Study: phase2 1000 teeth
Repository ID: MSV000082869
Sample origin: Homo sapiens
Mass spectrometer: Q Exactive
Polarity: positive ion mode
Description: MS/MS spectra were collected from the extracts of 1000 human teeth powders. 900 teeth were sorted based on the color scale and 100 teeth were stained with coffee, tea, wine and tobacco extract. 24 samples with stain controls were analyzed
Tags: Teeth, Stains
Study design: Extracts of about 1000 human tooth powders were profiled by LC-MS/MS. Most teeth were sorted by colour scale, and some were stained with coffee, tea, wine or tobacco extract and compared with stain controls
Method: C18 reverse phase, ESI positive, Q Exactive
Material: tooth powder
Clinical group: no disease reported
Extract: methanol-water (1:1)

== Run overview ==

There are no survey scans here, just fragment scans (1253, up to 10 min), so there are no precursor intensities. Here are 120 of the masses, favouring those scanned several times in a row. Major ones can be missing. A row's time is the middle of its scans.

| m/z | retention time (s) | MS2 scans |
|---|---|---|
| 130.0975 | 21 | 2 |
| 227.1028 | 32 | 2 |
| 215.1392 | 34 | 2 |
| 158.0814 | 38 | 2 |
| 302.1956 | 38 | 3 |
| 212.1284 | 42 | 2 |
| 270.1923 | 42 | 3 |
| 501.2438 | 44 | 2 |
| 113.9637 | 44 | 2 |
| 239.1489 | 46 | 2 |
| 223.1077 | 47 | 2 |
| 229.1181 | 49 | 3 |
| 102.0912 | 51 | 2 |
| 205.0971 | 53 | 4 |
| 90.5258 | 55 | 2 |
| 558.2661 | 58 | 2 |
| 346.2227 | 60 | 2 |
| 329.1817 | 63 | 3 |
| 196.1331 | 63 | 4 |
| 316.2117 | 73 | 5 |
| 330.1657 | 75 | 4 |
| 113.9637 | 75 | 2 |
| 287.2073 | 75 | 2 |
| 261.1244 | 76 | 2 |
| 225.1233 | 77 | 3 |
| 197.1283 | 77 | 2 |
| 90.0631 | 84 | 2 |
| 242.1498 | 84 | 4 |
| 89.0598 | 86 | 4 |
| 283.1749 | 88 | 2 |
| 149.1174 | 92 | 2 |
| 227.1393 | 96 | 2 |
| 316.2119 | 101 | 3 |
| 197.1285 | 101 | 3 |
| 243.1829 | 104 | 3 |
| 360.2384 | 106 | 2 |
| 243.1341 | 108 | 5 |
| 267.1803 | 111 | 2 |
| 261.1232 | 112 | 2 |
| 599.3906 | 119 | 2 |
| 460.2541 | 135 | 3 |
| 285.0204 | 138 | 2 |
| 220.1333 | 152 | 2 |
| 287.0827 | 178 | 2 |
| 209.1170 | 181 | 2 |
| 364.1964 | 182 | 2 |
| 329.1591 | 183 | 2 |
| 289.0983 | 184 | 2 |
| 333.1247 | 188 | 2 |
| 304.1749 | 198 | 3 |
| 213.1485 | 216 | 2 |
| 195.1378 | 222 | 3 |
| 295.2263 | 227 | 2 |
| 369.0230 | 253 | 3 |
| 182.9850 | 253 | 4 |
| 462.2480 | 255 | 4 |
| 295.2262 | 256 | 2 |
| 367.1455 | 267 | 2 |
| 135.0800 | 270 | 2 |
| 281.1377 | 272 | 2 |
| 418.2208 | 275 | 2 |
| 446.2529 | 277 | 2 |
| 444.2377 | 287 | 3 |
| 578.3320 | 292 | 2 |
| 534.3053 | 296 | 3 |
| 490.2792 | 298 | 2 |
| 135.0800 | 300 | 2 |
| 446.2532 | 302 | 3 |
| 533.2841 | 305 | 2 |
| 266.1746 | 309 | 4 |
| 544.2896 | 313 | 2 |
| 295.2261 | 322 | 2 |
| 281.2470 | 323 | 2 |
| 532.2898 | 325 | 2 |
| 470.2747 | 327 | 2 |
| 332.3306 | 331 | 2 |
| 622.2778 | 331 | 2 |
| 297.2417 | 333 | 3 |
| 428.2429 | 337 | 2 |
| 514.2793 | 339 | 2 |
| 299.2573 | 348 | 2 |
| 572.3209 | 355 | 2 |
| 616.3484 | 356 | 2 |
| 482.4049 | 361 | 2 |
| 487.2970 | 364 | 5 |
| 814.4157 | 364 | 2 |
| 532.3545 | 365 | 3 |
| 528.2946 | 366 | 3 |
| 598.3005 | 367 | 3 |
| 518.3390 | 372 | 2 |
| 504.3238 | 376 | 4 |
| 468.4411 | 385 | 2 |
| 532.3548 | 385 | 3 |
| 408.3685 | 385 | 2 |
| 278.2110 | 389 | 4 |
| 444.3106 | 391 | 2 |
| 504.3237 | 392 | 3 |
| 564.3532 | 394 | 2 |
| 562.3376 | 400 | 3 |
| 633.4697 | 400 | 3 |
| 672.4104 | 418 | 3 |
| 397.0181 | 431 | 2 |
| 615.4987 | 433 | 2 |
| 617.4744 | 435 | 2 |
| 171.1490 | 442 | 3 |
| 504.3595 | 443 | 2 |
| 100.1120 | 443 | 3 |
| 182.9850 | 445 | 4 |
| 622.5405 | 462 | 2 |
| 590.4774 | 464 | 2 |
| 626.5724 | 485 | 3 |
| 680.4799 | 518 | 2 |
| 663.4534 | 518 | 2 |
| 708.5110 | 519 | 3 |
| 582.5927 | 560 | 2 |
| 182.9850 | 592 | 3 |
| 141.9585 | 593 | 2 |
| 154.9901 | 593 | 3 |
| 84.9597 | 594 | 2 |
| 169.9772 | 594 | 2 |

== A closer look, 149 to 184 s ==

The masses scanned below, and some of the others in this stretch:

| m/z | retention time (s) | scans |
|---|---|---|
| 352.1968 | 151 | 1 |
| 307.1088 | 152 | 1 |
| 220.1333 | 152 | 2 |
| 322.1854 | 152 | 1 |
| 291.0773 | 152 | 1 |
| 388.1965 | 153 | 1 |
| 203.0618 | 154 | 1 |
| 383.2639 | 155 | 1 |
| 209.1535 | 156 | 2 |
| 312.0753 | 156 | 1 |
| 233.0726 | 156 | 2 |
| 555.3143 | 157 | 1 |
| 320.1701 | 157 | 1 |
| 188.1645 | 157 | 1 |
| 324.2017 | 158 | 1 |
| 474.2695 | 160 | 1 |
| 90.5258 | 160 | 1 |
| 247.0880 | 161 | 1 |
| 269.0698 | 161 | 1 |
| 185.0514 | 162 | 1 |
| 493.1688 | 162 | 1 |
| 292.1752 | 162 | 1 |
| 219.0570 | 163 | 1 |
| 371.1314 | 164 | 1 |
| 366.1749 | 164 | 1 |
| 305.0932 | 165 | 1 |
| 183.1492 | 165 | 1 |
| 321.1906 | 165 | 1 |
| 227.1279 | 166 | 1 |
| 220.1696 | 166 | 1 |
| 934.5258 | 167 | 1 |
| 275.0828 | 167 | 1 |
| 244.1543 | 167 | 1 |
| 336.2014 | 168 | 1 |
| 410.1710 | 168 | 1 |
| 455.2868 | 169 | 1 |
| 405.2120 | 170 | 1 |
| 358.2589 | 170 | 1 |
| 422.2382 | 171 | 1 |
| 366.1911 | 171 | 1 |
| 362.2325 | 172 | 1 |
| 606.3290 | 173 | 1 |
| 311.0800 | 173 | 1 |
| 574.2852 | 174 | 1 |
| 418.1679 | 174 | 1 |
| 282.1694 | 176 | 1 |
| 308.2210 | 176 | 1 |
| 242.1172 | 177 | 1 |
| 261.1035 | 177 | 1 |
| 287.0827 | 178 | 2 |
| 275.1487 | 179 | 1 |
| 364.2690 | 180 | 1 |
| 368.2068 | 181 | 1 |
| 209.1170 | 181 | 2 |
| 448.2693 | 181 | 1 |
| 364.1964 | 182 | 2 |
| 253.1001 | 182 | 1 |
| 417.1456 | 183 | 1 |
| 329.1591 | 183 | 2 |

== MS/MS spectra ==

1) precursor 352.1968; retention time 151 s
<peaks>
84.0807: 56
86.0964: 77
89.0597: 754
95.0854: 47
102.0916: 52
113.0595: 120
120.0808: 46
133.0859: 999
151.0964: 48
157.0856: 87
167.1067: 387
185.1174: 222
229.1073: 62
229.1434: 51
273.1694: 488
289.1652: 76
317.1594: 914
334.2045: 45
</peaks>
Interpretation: Best ion formula, uncertain: C15H30NO8+. (p = 0.65).
Assigned peaks: 317.1594: C15H25O7+ loss of H2O + NH3 | 289.1652: C14H25O6+ loss of CH5NO2 | 273.1694: C14H25O5+ loss of CH5NO3 | 229.1434: C12H21O4+ | 185.1174: C10H17O3+ | 167.1067: C10H15O2+ | 157.0856: C8H13O3+ | 151.0964: C6H15O4+ | 133.0859: C6H13O3+ | 113.0595: C6H9O2+ | 95.0854: C7H11+ | 89.0597: C4H9O2+

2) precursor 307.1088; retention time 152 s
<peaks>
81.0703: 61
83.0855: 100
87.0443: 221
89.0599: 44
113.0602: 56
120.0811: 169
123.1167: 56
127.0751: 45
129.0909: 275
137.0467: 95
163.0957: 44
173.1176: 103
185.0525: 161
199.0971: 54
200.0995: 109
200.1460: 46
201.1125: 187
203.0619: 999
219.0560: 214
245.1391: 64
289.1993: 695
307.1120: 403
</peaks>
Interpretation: Fragments with one fitting formula: 129.0909 C7H13O2+, 123.1167 C9H15+, 120.0811 C8H10N+, 113.0602 C6H9O2+, 87.0443 C4H7O2+, 83.0855 C6H11+, 81.0703 C6H9+. Formula: undetermined. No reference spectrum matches.

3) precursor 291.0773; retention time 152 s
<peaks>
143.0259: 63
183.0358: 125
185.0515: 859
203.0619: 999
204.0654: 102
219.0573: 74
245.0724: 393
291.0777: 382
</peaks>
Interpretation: Reads as calcium adduct ion (CaC13H17NO4+). (p = 0.58)

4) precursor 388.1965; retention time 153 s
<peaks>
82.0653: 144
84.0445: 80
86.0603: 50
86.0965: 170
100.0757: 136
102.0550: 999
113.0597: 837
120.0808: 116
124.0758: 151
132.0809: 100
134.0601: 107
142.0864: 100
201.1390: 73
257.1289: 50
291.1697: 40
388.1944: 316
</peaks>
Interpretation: Fragments with one fitting formula: 142.0864 C7H12NO2+, 132.0809 C9H10N+, 124.0758 C7H10NO+, 120.0808 C8H10N+, 113.0597 C6H9O2+, 102.0550 C4H8NO2+, 100.0757 C5H10NO+, 86.0965 C5H12N+, 86.0603 C4H8NO+, 84.0445 C4H6NO+, 82.0653 C5H8N+. Formula: undetermined. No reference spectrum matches.

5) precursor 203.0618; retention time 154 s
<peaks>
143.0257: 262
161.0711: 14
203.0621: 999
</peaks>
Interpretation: Best ion formula, uncertain: C12H12OP+. May be an in-source fragment.

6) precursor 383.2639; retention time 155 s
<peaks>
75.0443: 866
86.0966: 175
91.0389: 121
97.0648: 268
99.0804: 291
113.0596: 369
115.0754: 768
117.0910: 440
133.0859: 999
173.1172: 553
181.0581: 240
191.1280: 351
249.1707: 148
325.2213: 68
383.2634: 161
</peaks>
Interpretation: Fragments with one fitting formula: 173.1172 C9H17O3+, 133.0859 C6H13O3+, 117.0910 C6H13O2+, 115.0754 C6H11O2+, 113.0596 C6H9O2+, 99.0804 C6H11O+, 97.0648 C6H9O+, 91.0389 C3H7O3+, 86.0966 C5H12N+, 75.0443 C3H7O2+. Formula: undetermined. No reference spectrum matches.

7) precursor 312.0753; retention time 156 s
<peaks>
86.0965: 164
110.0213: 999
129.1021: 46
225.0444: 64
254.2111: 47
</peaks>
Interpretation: Fragments with one fitting formula: 86.0965 C5H12N+. Formula candidates: C10H20NO6P2+, score 0.09. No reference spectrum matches.

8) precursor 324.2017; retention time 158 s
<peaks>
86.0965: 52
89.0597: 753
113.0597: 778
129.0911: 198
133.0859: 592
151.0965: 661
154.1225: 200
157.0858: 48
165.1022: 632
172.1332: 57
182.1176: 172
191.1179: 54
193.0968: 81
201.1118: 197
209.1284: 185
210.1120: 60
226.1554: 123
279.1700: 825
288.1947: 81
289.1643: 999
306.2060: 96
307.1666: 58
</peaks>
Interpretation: Best ion formula, uncertain: C14H30NO7+. (p = 0.51).
Assigned peaks: 289.1643: C14H25O6+ loss of H2O + NH3 | 210.1120: C11H16NO3+ | 172.1332: C9H18NO2+ | 157.0858: C8H13O3+ | 154.1225: C9H16NO+ | 151.0965: C6H15O4+ | 133.0859: C6H13O3+ | 129.0911: C7H13O2+ | 113.0597: C6H9O2+ | 89.0597: C4H9O2+ | 86.0965: C5H12N+

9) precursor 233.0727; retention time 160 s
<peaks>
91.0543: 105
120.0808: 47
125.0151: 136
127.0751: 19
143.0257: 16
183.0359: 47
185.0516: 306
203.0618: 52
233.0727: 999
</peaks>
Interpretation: Neutral losses: CH2O to 203.0618. Fragments with one fitting formula: 91.0543 C7H7+. Formula candidates: C13H14O2P+, score 0.79. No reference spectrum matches.

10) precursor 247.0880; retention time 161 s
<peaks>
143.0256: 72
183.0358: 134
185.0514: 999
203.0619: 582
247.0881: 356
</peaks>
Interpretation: Formula candidates: C14H16O2P+, score 0.83; C10H13F2N2O3+, score 0.08. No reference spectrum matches.

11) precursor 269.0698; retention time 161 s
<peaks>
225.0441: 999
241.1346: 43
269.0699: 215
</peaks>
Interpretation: C10H13N4O3S+; most likely C10H12N4O3S as [M+H]+. No structure assigned. (p = 0.72).
Assigned peaks: 269.0699: C10H13N4O3S+ precursor | 225.0441: C8H9N4O2S+ loss of C2H4O

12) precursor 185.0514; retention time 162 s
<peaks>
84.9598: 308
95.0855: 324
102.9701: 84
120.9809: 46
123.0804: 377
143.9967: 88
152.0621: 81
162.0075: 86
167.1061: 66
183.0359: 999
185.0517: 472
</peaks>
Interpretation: Fragments with one fitting formula: 123.0804 C8H11O+. Formula: undetermined. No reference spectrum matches.

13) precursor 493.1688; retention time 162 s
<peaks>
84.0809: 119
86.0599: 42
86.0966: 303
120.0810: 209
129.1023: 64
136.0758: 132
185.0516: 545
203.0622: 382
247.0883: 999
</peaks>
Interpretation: Possibly a dimer of the ion at 247.0883. Fragments with one fitting formula: 136.0758 C8H10NO+, 129.1023 C6H13N2O+, 120.0810 C8H10N+, 86.0966 C5H12N+, 84.0809 C5H10N+. Formula: undetermined. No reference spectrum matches.

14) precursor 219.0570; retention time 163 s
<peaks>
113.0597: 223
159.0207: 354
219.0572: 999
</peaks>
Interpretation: Best ion formula, uncertain: C12H12O2P+.

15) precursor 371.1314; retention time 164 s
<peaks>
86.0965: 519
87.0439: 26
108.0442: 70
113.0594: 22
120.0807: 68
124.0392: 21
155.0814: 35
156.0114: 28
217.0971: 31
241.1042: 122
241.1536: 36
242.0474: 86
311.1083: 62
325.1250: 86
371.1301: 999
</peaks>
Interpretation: Neutral losses: CH2O2 to 325.1250. Fragments with one fitting formula: 155.0814 C7H11N2O2+, 120.0807 C8H10N+, 108.0442 C6H6NO+, 87.0439 C4H7O2+, 86.0965 C5H12N+. Formula: undetermined. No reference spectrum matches.

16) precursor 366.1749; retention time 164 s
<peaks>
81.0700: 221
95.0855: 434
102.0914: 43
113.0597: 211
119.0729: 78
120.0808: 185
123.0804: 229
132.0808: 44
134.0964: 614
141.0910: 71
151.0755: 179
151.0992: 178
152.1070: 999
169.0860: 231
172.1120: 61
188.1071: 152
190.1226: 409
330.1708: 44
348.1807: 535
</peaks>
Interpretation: Fragments with one fitting formula: 172.1120 C12H14N+, 152.1070 C9H14NO+, 141.0910 C8H13O2+, 134.0964 C9H12N+, 123.0804 C8H11O+, 120.0808 C8H10N+, 113.0597 C6H9O2+, 95.0855 C7H11+, 81.0700 C6H9+. Formula: undetermined. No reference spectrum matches.

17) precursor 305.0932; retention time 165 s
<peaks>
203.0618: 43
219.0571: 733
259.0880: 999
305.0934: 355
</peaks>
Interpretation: Neutral losses: CH2O2 to 259.0880. Formula candidates: C16H18O4P+, score 0.59; C15H14FN2O4+, score 0.29. The first would be C16H17O4P as [M+H]+. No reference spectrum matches.

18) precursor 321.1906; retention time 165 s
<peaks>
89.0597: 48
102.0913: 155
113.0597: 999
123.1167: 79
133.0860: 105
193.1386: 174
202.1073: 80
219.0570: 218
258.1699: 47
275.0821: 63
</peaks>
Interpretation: Best ion formula, uncertain: C15H29O7+. Another ion of the same compound would help confirm this. (p = 0.88).
Assigned peaks: 133.0860: C6H13O3+ | 123.1167: C9H15+ | 113.0597: C6H9O2+ | 89.0597: C4H9O2+

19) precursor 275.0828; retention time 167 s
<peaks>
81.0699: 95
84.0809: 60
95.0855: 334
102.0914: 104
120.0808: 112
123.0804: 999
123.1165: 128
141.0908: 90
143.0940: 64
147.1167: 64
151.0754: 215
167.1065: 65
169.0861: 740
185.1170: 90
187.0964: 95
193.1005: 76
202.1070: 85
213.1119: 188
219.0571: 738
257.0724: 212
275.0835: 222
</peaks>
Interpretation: Neutral losses: H2O to 257.0724. Fragments with one fitting formula: 147.1167 C11H15+, 123.0804 C8H11O+, 120.0808 C8H10N+, 102.0914 C5H12NO+, 95.0855 C7H11+, 84.0809 C5H10N+, 81.0699 C6H9+. Formula: undetermined. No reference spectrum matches.

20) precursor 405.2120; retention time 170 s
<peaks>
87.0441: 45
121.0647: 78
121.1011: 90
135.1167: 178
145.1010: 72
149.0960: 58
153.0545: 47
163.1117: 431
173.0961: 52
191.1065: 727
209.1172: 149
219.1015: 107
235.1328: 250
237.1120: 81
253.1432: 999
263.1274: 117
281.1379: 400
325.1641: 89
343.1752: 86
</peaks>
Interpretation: C19H33O9+; most likely C19H32O9 as [M+H]+. No structure assigned. (p = 0.82).
Assigned peaks: 343.1752: C17H27O7+ loss of C2H6O2 | 325.1641: C17H25O6+ | 253.1432: C14H21O4+ | 219.1015: C13H15O3+ | 209.1172: C12H17O3+ | 191.1065: C12H15O2+ | 173.0961: C12H13O+ | 163.1117: C11H15O+ | 153.0545: C8H9O3+ | 149.0960: C10H13O+ | 145.1010: C11H13+ | 135.1167: C10H15+ | 121.1011: C9H13+ | 121.0647: C8H9O+ | 87.0441: C4H7O2+

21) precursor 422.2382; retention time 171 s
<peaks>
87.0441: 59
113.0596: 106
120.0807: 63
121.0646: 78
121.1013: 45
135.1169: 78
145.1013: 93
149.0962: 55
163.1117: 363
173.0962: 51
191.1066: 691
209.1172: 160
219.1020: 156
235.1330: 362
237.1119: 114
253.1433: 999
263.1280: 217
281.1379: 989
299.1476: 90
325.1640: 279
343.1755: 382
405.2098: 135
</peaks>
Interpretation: Elutes with scan 20, and the two masses fit one molecule, C19H32O9, as [M+H]+ there and [M+NH4]+ here. So this ion is probably C19H36NO9+.

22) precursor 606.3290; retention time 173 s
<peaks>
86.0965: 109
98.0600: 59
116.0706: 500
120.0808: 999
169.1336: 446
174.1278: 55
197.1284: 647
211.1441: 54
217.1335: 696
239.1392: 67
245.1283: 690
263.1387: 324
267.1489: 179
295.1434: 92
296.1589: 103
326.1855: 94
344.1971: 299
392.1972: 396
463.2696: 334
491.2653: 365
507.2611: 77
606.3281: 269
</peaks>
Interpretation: C33H44N5O6+; most likely C33H43N5O6 as [M+H]+. No structure assigned. (p = 1.00).
Ranked candidates for C33H43N5O6 [M+H]+: 22% CC(C)C(N)C(=O)N1CCCC1C(=O)NC(Cc1ccccc1)C(=O)NC(Cc1ccccc1)C(=O)N1CCCC1C(=O)O (in silico) | 78% not listed
Assigned peaks: 606.3281: C33H44N5O6+ precursor | 507.2611: C28H35N4O5+ loss of C5H9NO | 491.2653: C28H35N4O4+ | 463.2696: C27H35N4O3+ | 392.1972: C23H26N3O3+ | 344.1971: C19H26N3O3+ | 326.1855: C19H24N3O2+ | 295.1434: C18H19N2O2+ | 267.1489: C17H19N2O+ | 263.1387: C14H19N2O3+ | 245.1283: C14H17N2O2+ | 239.1392: C12H19N2O3+ | 217.1335: C13H17N2O+ | 211.1441: C11H19N2O2+ | 197.1284: C10H17N2O2+ | 174.1278: C12H16N+ | 169.1336: C9H17N2O+ | 120.0808: C8H10N+ | 116.0706: C5H10NO2+ | 98.0600: C5H8NO+ | 86.0965: C5H12N+

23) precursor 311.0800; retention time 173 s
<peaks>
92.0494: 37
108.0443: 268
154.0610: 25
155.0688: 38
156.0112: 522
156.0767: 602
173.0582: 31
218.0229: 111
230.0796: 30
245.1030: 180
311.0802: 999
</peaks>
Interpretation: Sulfadimethoxine, C12H14N4O4S, [M+H]+, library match (level 2). SMILES COc1cc(NS(=O)(=O)c2ccc(N)cc2)nc(OC)n1.
Assigned peaks: 311.0802: C12H15N4O4S+ precursor | 245.1030: C12H13N4O2+ loss of H2O2S | 218.0229: C6H8N3O4S+ loss of C6H7N | 156.0767: C6H10N3O2+ | 156.0112: C6H6NO2S+ | 154.0610: C6H8N3O2+ | 108.0443: C6H6NO+ | 92.0494: C6H6N+

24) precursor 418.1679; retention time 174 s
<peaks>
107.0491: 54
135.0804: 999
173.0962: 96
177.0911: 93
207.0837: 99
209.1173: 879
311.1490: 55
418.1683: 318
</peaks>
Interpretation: Formula candidates: C22H28NO5S+, score 0.62. The first would be C22H27NO5S as [M+H]+. If C22H28NO5S+: fragment formulas: 209.1173 C12H17O3+, 207.0837 C12H15OS+, 177.0911 C11H13O2+, 173.0962 C12H13O+, 135.0804 C9H11O+, 107.0491 C7H7O+. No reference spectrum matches.

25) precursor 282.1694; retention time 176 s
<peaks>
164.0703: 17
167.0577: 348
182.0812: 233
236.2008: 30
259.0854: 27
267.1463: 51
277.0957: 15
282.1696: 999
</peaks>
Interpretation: C15H24NO4+; most likely C15H23NO4 as [M+H]+. No structure assigned. (p = 0.80).
Ranked candidates for C15H23NO4 [M+H]+: 10% CN(C)c1ccc(C(=O)OCCCCCCO)cc1O (in silico) | 90% not listed
Assigned peaks: 282.1696: C15H24NO4+ precursor | 267.1463: C14H21NO4+• | 182.0812: C9H12NO3+ | 167.0577: C8H9NO3+• | 164.0703: C9H10NO2+

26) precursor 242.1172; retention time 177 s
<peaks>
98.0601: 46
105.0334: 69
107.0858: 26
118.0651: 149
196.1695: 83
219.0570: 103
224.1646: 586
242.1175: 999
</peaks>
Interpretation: The ion is C15H16NO2+. A better scan would help confirm this.

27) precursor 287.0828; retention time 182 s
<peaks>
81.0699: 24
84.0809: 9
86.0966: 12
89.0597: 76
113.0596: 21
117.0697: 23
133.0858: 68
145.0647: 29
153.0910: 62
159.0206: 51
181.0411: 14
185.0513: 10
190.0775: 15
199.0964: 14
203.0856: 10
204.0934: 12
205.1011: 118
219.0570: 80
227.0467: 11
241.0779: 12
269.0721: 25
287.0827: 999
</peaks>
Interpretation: Best ion formula, uncertain: C18H16KO+. Another ion of the same compound would help confirm this. (p = 0.55).
Assigned peaks: 287.0827: C18H16KO+ precursor | 269.0721: C18H14K+ loss of H2O | 219.0570: C14H12K+ loss of C4H4O | 205.1011: C16H13+ loss of C2H3KO | 204.0934: C16H12+• | 203.0856: C16H11+ loss of C2H5KO | 190.0775: C15H10+• | 181.0411: C11H10K+ | 159.0206: C8H8KO+ | 145.0647: C10H9O+ | 117.0697: C9H9+ | 81.0699: C6H9+

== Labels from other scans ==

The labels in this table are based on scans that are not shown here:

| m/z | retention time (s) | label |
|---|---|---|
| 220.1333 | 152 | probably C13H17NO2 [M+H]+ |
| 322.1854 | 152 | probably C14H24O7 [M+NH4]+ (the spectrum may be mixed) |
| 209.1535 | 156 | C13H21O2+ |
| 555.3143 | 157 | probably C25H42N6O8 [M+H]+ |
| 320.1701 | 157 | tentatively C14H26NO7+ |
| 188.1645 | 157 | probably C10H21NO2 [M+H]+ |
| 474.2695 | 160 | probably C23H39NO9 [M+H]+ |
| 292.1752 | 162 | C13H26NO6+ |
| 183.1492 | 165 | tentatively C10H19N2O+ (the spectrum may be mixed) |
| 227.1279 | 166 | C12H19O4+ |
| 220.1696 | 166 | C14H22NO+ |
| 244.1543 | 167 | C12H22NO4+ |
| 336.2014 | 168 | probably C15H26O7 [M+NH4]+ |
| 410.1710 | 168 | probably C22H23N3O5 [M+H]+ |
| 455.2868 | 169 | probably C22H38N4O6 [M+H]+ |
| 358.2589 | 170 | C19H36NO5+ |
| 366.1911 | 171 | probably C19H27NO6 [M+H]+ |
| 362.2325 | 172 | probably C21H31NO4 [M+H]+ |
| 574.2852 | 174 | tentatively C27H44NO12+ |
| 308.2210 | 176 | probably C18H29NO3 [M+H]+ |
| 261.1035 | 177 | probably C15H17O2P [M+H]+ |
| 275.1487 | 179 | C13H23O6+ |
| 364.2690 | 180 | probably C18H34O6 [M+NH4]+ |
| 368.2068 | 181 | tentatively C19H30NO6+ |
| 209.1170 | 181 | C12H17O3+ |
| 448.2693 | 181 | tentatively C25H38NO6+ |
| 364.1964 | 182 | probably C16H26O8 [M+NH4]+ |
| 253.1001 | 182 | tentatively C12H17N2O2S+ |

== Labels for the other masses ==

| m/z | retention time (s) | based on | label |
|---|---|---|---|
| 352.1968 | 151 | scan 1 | tentatively C15H30NO8+ |
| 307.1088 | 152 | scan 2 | unknown |
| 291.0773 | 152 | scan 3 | probably a calcium adduct ion |
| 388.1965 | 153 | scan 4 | unknown |
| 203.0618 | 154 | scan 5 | tentatively C12H12OP+ |
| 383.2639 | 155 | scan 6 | unknown |
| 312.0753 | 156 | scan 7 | unknown |
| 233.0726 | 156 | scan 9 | unknown |
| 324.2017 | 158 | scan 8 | tentatively C14H30NO7+ |
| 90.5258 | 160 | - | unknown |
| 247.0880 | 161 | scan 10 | unknown |
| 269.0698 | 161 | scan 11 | probably C10H12N4O3S [M+H]+ |
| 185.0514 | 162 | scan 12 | unknown |
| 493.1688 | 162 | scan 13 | unknown |
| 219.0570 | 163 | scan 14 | tentatively C12H12O2P+ |
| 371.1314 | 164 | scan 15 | unknown |
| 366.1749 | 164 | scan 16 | unknown |
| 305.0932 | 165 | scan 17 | unknown |
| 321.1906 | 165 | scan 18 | tentatively C15H29O7+ |
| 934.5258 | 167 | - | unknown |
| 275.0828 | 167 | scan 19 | unknown |
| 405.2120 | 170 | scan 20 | probably C19H32O9 [M+H]+ |
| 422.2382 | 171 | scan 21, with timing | probably [M+NH4]+ of the molecule that gives 405.2120 (C19H32O9) |
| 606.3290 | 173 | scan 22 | probably C33H43N5O6 [M+H]+ |
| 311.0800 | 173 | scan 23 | putatively Sulfadimethoxine, C12H14N4O4S [M+H]+, often an added standard |
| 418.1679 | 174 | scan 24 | unknown |
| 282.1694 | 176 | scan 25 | probably C15H23NO4 [M+H]+ |
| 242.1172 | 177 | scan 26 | probably C15H16NO2+ |
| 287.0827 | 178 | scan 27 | tentatively C18H16KO+ |
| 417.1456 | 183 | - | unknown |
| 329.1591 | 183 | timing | probably [M+H-H2O]+ of the molecule that gives 364.1964 (C16H26O8) |

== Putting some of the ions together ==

- At 170 s, 2 masses probably come from one molecule, C19H32O9: 405.2120 [M+H]+ and 422.2382 [M+NH4]+.
- At 182 s, 2 masses probably come from one molecule, C16H26O8: 364.1964 [M+NH4]+ and 329.1591 [M+H-H2O]+.